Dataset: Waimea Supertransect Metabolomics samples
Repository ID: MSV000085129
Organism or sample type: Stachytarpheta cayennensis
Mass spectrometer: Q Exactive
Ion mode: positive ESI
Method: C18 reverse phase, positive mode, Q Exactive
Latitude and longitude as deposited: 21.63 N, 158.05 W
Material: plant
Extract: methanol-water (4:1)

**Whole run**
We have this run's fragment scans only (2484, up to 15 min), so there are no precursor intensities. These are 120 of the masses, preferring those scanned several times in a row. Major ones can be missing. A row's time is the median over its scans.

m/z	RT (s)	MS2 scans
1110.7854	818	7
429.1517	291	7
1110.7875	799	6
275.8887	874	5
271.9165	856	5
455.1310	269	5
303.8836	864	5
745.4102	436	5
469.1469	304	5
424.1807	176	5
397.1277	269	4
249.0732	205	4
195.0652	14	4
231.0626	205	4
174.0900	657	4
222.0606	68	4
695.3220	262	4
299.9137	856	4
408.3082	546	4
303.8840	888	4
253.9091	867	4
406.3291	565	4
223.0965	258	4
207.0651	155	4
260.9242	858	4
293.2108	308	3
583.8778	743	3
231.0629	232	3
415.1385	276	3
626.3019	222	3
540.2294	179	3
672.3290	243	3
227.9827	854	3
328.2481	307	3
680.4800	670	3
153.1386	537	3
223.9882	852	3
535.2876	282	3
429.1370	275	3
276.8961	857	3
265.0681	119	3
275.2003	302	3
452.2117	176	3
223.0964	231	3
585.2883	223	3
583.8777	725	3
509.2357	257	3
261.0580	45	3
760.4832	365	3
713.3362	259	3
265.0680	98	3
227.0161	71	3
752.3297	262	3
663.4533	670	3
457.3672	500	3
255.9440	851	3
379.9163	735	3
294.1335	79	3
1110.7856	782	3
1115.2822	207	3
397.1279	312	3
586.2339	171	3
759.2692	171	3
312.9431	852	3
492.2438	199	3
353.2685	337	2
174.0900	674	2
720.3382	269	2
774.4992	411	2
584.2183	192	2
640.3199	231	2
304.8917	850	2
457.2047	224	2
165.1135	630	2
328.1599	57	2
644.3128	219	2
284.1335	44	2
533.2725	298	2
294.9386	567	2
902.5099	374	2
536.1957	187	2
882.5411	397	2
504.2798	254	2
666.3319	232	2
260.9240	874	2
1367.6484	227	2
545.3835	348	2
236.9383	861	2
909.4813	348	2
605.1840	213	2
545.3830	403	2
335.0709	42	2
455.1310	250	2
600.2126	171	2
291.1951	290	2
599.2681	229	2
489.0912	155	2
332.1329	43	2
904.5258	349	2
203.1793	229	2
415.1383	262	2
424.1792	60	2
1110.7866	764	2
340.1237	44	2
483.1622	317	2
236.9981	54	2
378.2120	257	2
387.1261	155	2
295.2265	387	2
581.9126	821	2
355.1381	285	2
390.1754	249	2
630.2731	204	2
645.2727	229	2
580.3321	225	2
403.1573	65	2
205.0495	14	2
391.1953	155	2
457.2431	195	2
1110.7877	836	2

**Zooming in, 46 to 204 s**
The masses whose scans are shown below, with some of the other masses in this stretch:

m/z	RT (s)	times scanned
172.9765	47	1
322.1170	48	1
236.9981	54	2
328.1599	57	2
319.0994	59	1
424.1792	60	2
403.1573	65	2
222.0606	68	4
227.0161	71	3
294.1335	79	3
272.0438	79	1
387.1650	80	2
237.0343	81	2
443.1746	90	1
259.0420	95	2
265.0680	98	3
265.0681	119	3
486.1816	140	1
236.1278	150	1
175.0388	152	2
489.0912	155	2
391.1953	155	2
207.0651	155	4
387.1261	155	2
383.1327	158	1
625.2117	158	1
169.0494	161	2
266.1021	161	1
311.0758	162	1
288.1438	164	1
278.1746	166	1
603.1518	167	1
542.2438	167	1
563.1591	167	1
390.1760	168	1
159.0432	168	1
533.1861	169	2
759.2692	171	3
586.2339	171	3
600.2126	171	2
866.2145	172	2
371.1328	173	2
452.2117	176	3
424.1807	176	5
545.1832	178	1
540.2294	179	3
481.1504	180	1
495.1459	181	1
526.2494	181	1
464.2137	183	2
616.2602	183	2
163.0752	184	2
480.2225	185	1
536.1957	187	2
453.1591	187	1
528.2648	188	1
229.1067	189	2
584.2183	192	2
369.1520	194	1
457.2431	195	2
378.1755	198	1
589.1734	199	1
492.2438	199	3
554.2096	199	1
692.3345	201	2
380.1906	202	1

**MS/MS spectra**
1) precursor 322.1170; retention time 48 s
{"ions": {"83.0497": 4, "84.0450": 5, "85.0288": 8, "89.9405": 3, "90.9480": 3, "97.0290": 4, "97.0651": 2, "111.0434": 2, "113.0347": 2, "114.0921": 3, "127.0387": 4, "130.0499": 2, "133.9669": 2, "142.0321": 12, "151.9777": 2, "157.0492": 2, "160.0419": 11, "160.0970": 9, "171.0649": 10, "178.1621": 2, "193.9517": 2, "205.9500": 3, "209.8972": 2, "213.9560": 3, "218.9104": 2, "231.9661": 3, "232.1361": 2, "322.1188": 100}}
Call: By mass alone: 160.0970 C7H14NO3+, 130.0499 C5H8NO3+, 127.0387 C6H7O3+, 113.0347 C4H5N2O2+, 97.0651 C6H9O+, 97.0290 C5H5O2+, 85.0288 C4H5O2+, 84.0450 C4H6NO+, 83.0497 C5H7O+. Possible markers: 84.0450 (glutamate or glutamine fragment). No formula scored well. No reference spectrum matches.

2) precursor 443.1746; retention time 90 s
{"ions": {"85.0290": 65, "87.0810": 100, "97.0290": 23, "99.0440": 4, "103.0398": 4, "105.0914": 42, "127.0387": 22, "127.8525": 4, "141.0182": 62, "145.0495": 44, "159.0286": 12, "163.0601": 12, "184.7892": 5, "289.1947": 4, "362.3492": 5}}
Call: By mass alone: 163.0601 C6H11O5+, 145.0495 C6H9O4+, 127.0387 C6H7O3+, 105.0914 C5H13O2+, 97.0290 C5H5O2+, 87.0810 C5H11O+, 85.0290 C4H5O2+. No formula scored well. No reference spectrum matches.

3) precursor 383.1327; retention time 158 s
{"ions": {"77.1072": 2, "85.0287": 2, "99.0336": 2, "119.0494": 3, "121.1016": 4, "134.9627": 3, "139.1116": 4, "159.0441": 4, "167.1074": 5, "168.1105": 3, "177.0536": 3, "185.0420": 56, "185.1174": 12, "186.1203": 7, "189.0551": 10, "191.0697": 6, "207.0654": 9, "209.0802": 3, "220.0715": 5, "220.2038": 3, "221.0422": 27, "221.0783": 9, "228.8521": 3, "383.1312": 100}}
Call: By mass alone: 167.1074 C10H15O2+, 139.1116 C9H15O+, 121.1016 C9H13+. No formula scored well. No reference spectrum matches.

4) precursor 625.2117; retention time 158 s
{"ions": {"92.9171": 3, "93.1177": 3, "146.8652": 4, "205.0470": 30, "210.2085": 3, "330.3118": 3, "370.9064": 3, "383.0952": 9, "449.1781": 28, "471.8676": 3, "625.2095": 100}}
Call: Likely formula C27H38O15 ([M+Na]+, ion C27H38NaO15+). A better scan would help confirm this. (p = 0.82).
Peak formulas, by exact mass:
- 625.2095: precursor
- 449.1781: C21H30NaO9+
- 383.0952: C15H20NaO10+
- 205.0470: C9H10NaO4+

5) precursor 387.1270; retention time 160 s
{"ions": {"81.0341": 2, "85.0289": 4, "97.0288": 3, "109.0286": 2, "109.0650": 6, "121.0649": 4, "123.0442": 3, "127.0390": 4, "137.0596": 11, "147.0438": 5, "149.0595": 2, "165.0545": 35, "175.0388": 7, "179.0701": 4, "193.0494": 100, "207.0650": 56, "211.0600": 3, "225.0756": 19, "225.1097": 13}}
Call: Best ion formula, uncertain: C17H23O10+. (p = 0.79).
Peak formulas, by exact mass:
- 225.0756: C11H13O5+
- 207.0650: C11H11O4+
- 193.0494: C10H9O4+
- 175.0388: C10H7O3+
- 165.0545: C9H9O3+
- 147.0438: C9H7O2+
- 137.0596: C8H9O2+
- 127.0390: C6H7O3+
- 121.0649: C8H9O+
- 109.0650: C7H9O+
- 85.0289: C4H5O2+

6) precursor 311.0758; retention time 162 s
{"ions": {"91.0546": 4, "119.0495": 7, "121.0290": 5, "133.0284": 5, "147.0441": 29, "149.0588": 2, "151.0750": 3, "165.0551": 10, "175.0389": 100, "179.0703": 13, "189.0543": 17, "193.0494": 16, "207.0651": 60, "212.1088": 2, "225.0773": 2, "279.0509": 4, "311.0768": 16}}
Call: Ion formula C14H15O8+; adduct and structure open. (p = 0.91).
Peak formulas, by exact mass:
- 311.0768: precursor
- 207.0651: C11H11O4+
- 193.0494: C10H9O4+
- 189.0543: C11H9O3+
- 179.0703: C10H11O3+
- 175.0389: C10H7O3+
- 165.0551: C9H9O3+
- 147.0441: C9H7O2+
- 133.0284: C8H5O2+
- 121.0290: C7H5O2+
- 119.0495: C8H7O+

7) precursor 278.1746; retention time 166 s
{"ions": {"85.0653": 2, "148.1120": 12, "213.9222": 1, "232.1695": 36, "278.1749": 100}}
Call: Ion formula C16H24NO3+; adduct and structure open. (p = 0.96).
Peak formulas, by exact mass:
- 278.1749: precursor
- 232.1695: C15H22NO+ loss of CH2O2
- 148.1120: C10H14N+
- 85.0653: C5H9O+

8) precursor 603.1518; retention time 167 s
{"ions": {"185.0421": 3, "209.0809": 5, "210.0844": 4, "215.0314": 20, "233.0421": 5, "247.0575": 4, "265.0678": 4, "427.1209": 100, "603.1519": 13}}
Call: Best ion formula, uncertain: C23H32NaO17+. A better scan would help confirm this. (p = 0.74).
Peak formulas, by exact mass:
- 603.1519: precursor
- 427.1209: C17H24NaO11+
- 247.0575: C11H12NaO5+
- 233.0421: C10H10NaO5+
- 215.0314: C10H8NaO4+
- 209.0809: C11H13O4+

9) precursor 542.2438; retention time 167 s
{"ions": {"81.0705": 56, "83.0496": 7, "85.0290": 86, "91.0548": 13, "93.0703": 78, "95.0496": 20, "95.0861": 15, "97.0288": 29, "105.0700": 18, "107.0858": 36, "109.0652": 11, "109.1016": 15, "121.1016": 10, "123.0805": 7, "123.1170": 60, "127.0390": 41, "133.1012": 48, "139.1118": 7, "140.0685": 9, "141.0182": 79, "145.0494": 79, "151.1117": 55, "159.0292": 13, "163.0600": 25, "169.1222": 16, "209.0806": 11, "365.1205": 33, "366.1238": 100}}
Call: Ion formula C22H40NO14+; adduct and structure open. (p = 1.00).
Peak formulas, by exact mass:
- 366.1238: C10H24NO13+
- 209.0806: C11H13O4+
- 169.1222: C10H17O2+
- 163.0600: C6H11O5+
- 159.0292: C6H7O5+
- 151.1117: C10H15O+
- 145.0494: C6H9O4+
- 141.0182: C6H5O4+
- 139.1118: C9H15O+
- 133.1012: C10H13+
- 127.0390: C6H7O3+
- 123.1170: C9H15+
- 123.0805: C8H11O+
- 121.1016: C9H13+
- 109.1016: C8H13+
- 109.0652: C7H9O+
- 107.0858: C8H11+
- 105.0700: C8H9+
- 97.0288: C5H5O2+
- 95.0861: C7H11+
- 95.0496: C6H7O+
- 93.0703: C7H9+
- 91.0548: C7H7+
- 85.0290: C4H5O2+
- 83.0496: C5H7O+
- 81.0705: C6H9+

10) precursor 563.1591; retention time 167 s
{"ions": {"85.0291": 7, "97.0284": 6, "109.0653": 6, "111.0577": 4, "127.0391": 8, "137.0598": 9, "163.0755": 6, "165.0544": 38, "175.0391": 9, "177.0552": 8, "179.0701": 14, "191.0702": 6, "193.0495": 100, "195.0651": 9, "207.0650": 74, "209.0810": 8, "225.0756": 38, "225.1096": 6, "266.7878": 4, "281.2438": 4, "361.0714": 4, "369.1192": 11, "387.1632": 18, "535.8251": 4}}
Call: Ion formula C23H31O16+; adduct and structure open. (p = 0.98).
Peak formulas, by exact mass:
- 369.1192: C17H21O9+
- 225.0756: C11H13O5+
- 209.0810: C11H13O4+
- 207.0650: C11H11O4+
- 195.0651: C10H11O4+
- 193.0495: C10H9O4+
- 191.0702: C11H11O3+
- 179.0701: C10H11O3+
- 177.0552: C10H9O3+
- 175.0391: C10H7O3+
- 165.0544: C9H9O3+
- 163.0755: C10H11O2+
- 137.0598: C8H9O2+
- 127.0391: C6H7O3+
- 109.0653: C7H9O+
- 97.0284: C5H5O2+
- 85.0291: C4H5O2+

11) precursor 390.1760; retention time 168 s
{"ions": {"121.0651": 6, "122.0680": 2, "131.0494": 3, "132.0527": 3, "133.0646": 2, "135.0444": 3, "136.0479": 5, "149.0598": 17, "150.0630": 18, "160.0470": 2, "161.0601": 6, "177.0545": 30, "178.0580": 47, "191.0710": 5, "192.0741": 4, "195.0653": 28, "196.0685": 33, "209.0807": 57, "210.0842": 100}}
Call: Likely formula C17H24O9 ([M+NH4]+, ion C17H28NO9+). Much of the strong signal is not assigned to this ion.

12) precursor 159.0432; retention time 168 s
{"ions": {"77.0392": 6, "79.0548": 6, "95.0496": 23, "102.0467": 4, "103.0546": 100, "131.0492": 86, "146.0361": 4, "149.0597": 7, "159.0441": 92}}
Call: Ion formula C10H7O2+; adduct and structure open. (p = 1.00).
Peak formulas, by exact mass:
- 159.0441: precursor
- 131.0492: C9H7O+ loss of CO
- 103.0546: C8H7+ loss of C2O2
- 77.0392: C6H5+ loss of C4H2O2

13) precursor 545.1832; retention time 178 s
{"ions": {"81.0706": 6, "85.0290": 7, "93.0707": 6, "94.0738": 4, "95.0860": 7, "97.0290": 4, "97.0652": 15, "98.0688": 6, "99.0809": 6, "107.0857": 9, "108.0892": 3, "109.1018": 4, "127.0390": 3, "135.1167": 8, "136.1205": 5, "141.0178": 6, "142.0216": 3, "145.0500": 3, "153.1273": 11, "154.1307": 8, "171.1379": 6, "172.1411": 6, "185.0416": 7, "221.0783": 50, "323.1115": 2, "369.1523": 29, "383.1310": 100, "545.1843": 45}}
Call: Likely formula C22H34O14 ([M+Na]+, ion C22H34NaO14+). (p = 0.98).
Peak formulas, by exact mass:
- 545.1843: precursor
- 383.1310: C16H24NaO9+
- 369.1523: C16H26NaO8+
- 221.0783: C10H14NaO4+
- 185.0416: C6H10NaO5+
- 171.1379: C10H19O2+
- 153.1273: C10H17O+
- 141.0178: C6H5O4+
- 135.1167: C10H15+
- 107.0857: C8H11+
- 99.0809: C6H11O+
- 97.0652: C6H9O+
- 95.0860: C7H11+
- 93.0707: C7H9+
- 85.0290: C4H5O2+
- 81.0706: C6H9+

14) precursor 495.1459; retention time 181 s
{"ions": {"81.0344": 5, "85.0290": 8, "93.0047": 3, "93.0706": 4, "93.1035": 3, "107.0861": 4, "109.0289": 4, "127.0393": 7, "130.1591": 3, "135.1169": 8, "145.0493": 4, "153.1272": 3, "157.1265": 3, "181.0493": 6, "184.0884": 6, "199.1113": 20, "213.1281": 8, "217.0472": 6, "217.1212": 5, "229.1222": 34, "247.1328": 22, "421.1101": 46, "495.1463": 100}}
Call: By mass alone: 153.1272 C10H17O+, 135.1169 C10H15+, 130.1591 C8H20N+, 127.0393 C6H7O3+, 109.0289 C6H5O2+, 107.0861 C8H11+, 85.0290 C4H5O2+. No formula scored well. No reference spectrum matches.

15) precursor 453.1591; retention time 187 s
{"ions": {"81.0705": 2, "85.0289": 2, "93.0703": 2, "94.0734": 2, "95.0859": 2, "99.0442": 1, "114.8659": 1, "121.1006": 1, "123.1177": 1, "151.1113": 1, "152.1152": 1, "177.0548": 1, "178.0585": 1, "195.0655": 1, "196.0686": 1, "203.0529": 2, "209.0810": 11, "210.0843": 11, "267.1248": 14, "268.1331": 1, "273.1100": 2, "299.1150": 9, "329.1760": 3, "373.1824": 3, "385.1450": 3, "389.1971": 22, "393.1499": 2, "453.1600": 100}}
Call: By mass alone: 95.0859 C7H11+, 93.0703 C7H9+, 85.0289 C4H5O2+, 81.0705 C6H9+. No formula scored well. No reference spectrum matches.

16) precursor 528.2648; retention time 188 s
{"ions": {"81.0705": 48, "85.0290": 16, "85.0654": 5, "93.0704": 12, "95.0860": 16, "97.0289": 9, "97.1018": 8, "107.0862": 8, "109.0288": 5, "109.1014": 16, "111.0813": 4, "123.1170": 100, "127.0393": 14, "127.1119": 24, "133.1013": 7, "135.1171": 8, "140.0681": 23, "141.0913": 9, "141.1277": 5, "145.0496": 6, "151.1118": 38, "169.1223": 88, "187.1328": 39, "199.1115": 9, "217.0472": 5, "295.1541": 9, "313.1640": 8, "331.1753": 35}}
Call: Likely formula C22H38O13 ([M+NH4]+, ion C22H42NO13+). (p = 0.97).
Peak formulas, by exact mass:
- 331.1753: C16H27O7+
- 199.1115: C14H15O+
- 187.1328: C10H19O3+
- 169.1223: C10H17O2+
- 151.1118: C10H15O+
- 145.0496: C6H9O4+
- 141.1277: C9H17O+
- 141.0913: C8H13O2+
- 135.1171: C10H15+
- 133.1013: C10H13+
- 127.1119: C8H15O+
- 127.0393: C6H7O3+
- 123.1170: C9H15+
- 111.0813: C7H11O+
- 109.1014: C8H13+
- 109.0288: C6H5O2+
- 107.0862: C8H11+
- 97.1018: C7H13+
- 97.0289: C5H5O2+
- 95.0860: C7H11+
- 93.0704: C7H9+
- 85.0654: C5H9O+
- 85.0290: C4H5O2+
- 81.0705: C6H9+
Chance of each structure for C22H38O13 [M+NH4]+:
- 0.11 CC(=CCCC(C)CCO)C(=O)OCC1OC(OC2OC(CO)C(O)C(O)C2O)C(O)C(O)C1O (in silico)
- 0.89 not listed

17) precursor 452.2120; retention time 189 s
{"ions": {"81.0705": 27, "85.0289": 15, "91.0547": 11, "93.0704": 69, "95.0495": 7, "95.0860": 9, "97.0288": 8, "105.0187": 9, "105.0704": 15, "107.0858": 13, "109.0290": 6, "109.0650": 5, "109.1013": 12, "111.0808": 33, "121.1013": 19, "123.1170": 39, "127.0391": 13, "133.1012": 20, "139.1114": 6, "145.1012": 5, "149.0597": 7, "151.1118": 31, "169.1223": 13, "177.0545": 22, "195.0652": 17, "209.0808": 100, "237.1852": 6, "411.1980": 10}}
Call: Likely formula C19H30O11 ([M+NH4]+, ion C19H34NO11+). (p = 0.98).
Peak formulas, by exact mass:
- 237.1852: C15H25O2+
- 209.0808: C11H13O4+
- 195.0652: C10H11O4+
- 177.0545: C10H9O3+
- 169.1223: C10H17O2+
- 151.1118: C10H15O+
- 149.0597: C9H9O2+
- 145.1012: C11H13+
- 139.1114: C9H15O+
- 133.1012: C10H13+
- 127.0391: C6H7O3+
- 123.1170: C9H15+
- 121.1013: C9H13+
- 111.0808: C7H11O+
- 109.1013: C8H13+
- 109.0650: C7H9O+
- 109.0290: C6H5O2+
- 107.0858: C8H11+
- 105.0704: C8H9+
- 105.0187: C3H5O4+
- 97.0288: C5H5O2+
- 95.0860: C7H11+
- 95.0495: C6H7O+
- 93.0704: C7H9+
- 91.0547: C7H7+
- 85.0289: C4H5O2+
- 81.0705: C6H9+

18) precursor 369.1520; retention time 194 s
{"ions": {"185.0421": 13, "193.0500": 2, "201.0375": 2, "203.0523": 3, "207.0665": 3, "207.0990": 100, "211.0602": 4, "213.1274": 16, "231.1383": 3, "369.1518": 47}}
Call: Likely formula C16H26O8 ([M+Na]+, ion C16H26NaO8+). (p = 0.99).
Peak formulas, by exact mass:
- 369.1518: precursor
- 213.1274: C15H17O+
- 211.0602: C10H11O5+
- 207.0990: C10H16NaO3+
- 185.0421: C6H10NaO5+

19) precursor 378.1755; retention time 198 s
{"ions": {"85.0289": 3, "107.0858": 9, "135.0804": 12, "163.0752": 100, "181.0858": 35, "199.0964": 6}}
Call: Likely formula C16H24O9 ([M+NH4]+, ion C16H28NO9+). (p = 1.00).
Peak formulas, by exact mass:
- 199.0964: C10H15O4+
- 181.0858: C10H13O3+
- 163.0752: C10H11O2+
- 135.0804: C9H11O+
- 107.0858: C8H11+

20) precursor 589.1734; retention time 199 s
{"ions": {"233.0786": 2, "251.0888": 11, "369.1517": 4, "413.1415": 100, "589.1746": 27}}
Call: Ion formula C23H34NaO16+; adduct and structure open. (p = 0.97).
Peak formulas, by exact mass:
- 589.1746: precursor
- 413.1415: C17H26NaO10+
- 251.0888: C11H16NaO5+

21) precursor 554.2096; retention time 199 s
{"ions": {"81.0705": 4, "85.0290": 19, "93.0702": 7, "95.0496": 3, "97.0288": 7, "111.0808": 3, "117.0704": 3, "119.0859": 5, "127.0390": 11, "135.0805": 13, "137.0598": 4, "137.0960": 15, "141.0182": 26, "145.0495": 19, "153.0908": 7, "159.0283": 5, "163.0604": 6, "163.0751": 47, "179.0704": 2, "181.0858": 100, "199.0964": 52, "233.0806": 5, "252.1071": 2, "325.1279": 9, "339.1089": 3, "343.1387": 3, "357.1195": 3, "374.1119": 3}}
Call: Best ion formula, uncertain: C22H36NO15+. Another ion of the same compound would help confirm this. (p = 0.71).
Peak formulas, by exact mass:
- 325.1279: C16H21O7+
- 233.0806: C13H13O4+
- 199.0964: C10H15O4+
- 181.0858: C10H13O3+
- 163.0751: C10H11O2+
- 163.0604: C6H11O5+
- 159.0283: C6H7O5+
- 153.0908: C9H13O2+
- 145.0495: C6H9O4+
- 141.0182: C6H5O4+
- 137.0960: C9H13O+
- 135.0805: C9H11O+
- 127.0390: C6H7O3+
- 119.0859: C9H11+
- 97.0288: C5H5O2+
- 93.0702: C7H9+
- 85.0290: C4H5O2+

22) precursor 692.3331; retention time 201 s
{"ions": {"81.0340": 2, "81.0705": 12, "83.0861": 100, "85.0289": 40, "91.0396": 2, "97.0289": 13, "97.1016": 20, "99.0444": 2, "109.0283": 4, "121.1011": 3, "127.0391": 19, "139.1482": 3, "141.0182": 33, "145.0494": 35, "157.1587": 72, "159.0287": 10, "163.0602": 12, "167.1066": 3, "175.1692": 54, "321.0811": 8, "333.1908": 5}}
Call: Likely formula C28H50O18 ([M+NH4]+, ion C28H54NO18+). (p = 0.98).
Peak formulas, by exact mass:
- 333.1908: C16H29O7+
- 321.0811: C12H17O10+
- 175.1692: C10H23O2+
- 163.0602: C6H11O5+
- 159.0287: C6H7O5+
- 157.1587: C10H21O+
- 145.0494: C6H9O4+
- 141.0182: C6H5O4+
- 127.0391: C6H7O3+
- 109.0283: C6H5O2+
- 97.1016: C7H13+
- 97.0289: C5H5O2+
- 85.0289: C4H5O2+
- 83.0861: C6H11+
- 81.0705: C6H9+

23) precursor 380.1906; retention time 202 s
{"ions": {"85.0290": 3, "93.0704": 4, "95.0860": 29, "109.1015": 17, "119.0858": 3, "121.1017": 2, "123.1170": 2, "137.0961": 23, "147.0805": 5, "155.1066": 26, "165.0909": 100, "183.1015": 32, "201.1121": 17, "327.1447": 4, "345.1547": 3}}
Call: Likely formula C16H26O9 ([M+NH4]+, ion C16H30NO9+). (p = 0.96).
Peak formulas, by exact mass:
- 201.1121: C10H17O4+
- 183.1015: C10H15O3+
- 165.0909: C10H13O2+
- 155.1066: C9H15O2+
- 147.0805: C10H11O+
- 137.0961: C9H13O+
- 109.1015: C8H13+
- 95.0860: C7H11+

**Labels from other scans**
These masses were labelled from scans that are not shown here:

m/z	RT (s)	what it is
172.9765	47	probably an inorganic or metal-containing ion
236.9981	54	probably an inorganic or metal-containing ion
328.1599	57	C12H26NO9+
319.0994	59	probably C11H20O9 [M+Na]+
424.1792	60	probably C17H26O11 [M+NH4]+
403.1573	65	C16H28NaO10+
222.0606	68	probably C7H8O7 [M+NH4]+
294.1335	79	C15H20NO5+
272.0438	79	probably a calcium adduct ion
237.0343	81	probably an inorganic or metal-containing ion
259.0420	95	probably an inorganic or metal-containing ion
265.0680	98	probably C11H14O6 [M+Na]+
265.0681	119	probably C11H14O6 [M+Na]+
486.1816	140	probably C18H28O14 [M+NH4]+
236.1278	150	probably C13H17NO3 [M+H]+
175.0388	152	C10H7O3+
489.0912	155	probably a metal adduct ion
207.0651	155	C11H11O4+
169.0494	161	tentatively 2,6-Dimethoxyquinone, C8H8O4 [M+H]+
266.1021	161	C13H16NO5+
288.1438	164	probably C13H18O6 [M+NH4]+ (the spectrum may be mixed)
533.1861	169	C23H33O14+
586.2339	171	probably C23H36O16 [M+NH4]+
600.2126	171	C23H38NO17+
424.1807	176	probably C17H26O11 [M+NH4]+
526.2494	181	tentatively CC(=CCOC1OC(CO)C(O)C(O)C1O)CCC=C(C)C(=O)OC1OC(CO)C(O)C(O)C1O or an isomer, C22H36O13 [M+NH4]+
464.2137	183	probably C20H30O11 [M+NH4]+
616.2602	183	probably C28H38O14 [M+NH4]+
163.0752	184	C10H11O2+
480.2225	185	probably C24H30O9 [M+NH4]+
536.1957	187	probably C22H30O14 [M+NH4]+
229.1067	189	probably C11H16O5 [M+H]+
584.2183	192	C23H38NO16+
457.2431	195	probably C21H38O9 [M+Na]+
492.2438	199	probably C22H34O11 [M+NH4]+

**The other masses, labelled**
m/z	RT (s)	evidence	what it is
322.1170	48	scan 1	unassigned
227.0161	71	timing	probably [M+Na]+ of the molecule that gives 222.0606 (C7H8O7)
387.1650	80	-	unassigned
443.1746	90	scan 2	unassigned
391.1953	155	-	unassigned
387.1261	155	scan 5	tentatively C17H23O10+
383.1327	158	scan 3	unassigned
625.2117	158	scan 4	probably C27H38O15 [M+Na]+
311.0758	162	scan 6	C14H15O8+
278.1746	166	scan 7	C16H24NO3+
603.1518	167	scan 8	tentatively C23H32NaO17+
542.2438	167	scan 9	C22H40NO14+
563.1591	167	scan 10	C23H31O16+
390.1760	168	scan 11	probably C17H24O9 [M+NH4]+ (the spectrum may be mixed)
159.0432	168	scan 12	C10H7O2+
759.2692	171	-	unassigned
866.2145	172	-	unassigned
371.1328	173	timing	probably [M+H-2H2O]+ of the molecule that gives 424.1807 (C17H26O11)
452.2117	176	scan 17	probably C19H30O11 [M+NH4]+
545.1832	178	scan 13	probably C22H34O14 [M+Na]+
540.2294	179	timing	probably [M+NH4]+ of the molecule that gives 545.1832 (C22H34O14)
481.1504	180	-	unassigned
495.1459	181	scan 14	unassigned
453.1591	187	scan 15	unassigned
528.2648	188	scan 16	probably C22H38O13 [M+NH4]+
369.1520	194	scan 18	probably C16H26O8 [M+Na]+
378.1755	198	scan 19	probably C16H24O9 [M+NH4]+
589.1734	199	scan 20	C23H34NaO16+
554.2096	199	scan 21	tentatively C22H36NO15+
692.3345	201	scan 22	probably C28H50O18 [M+NH4]+
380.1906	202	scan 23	probably C16H26O9 [M+NH4]+

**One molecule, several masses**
- At 68 s, 2 masses probably come from one molecule, C7H8O7: 222.0606 [M+NH4]+ and 227.0161 [M+Na]+.
- At 176 s, 2 masses probably come from one molecule, C17H26O11: 424.1807 [M+NH4]+ and 371.1328 [M+H-2H2O]+.
- At 178 s, 2 masses probably come from one molecule, C22H34O14: 545.1832 [M+Na]+ and 540.2294 [M+NH4]+.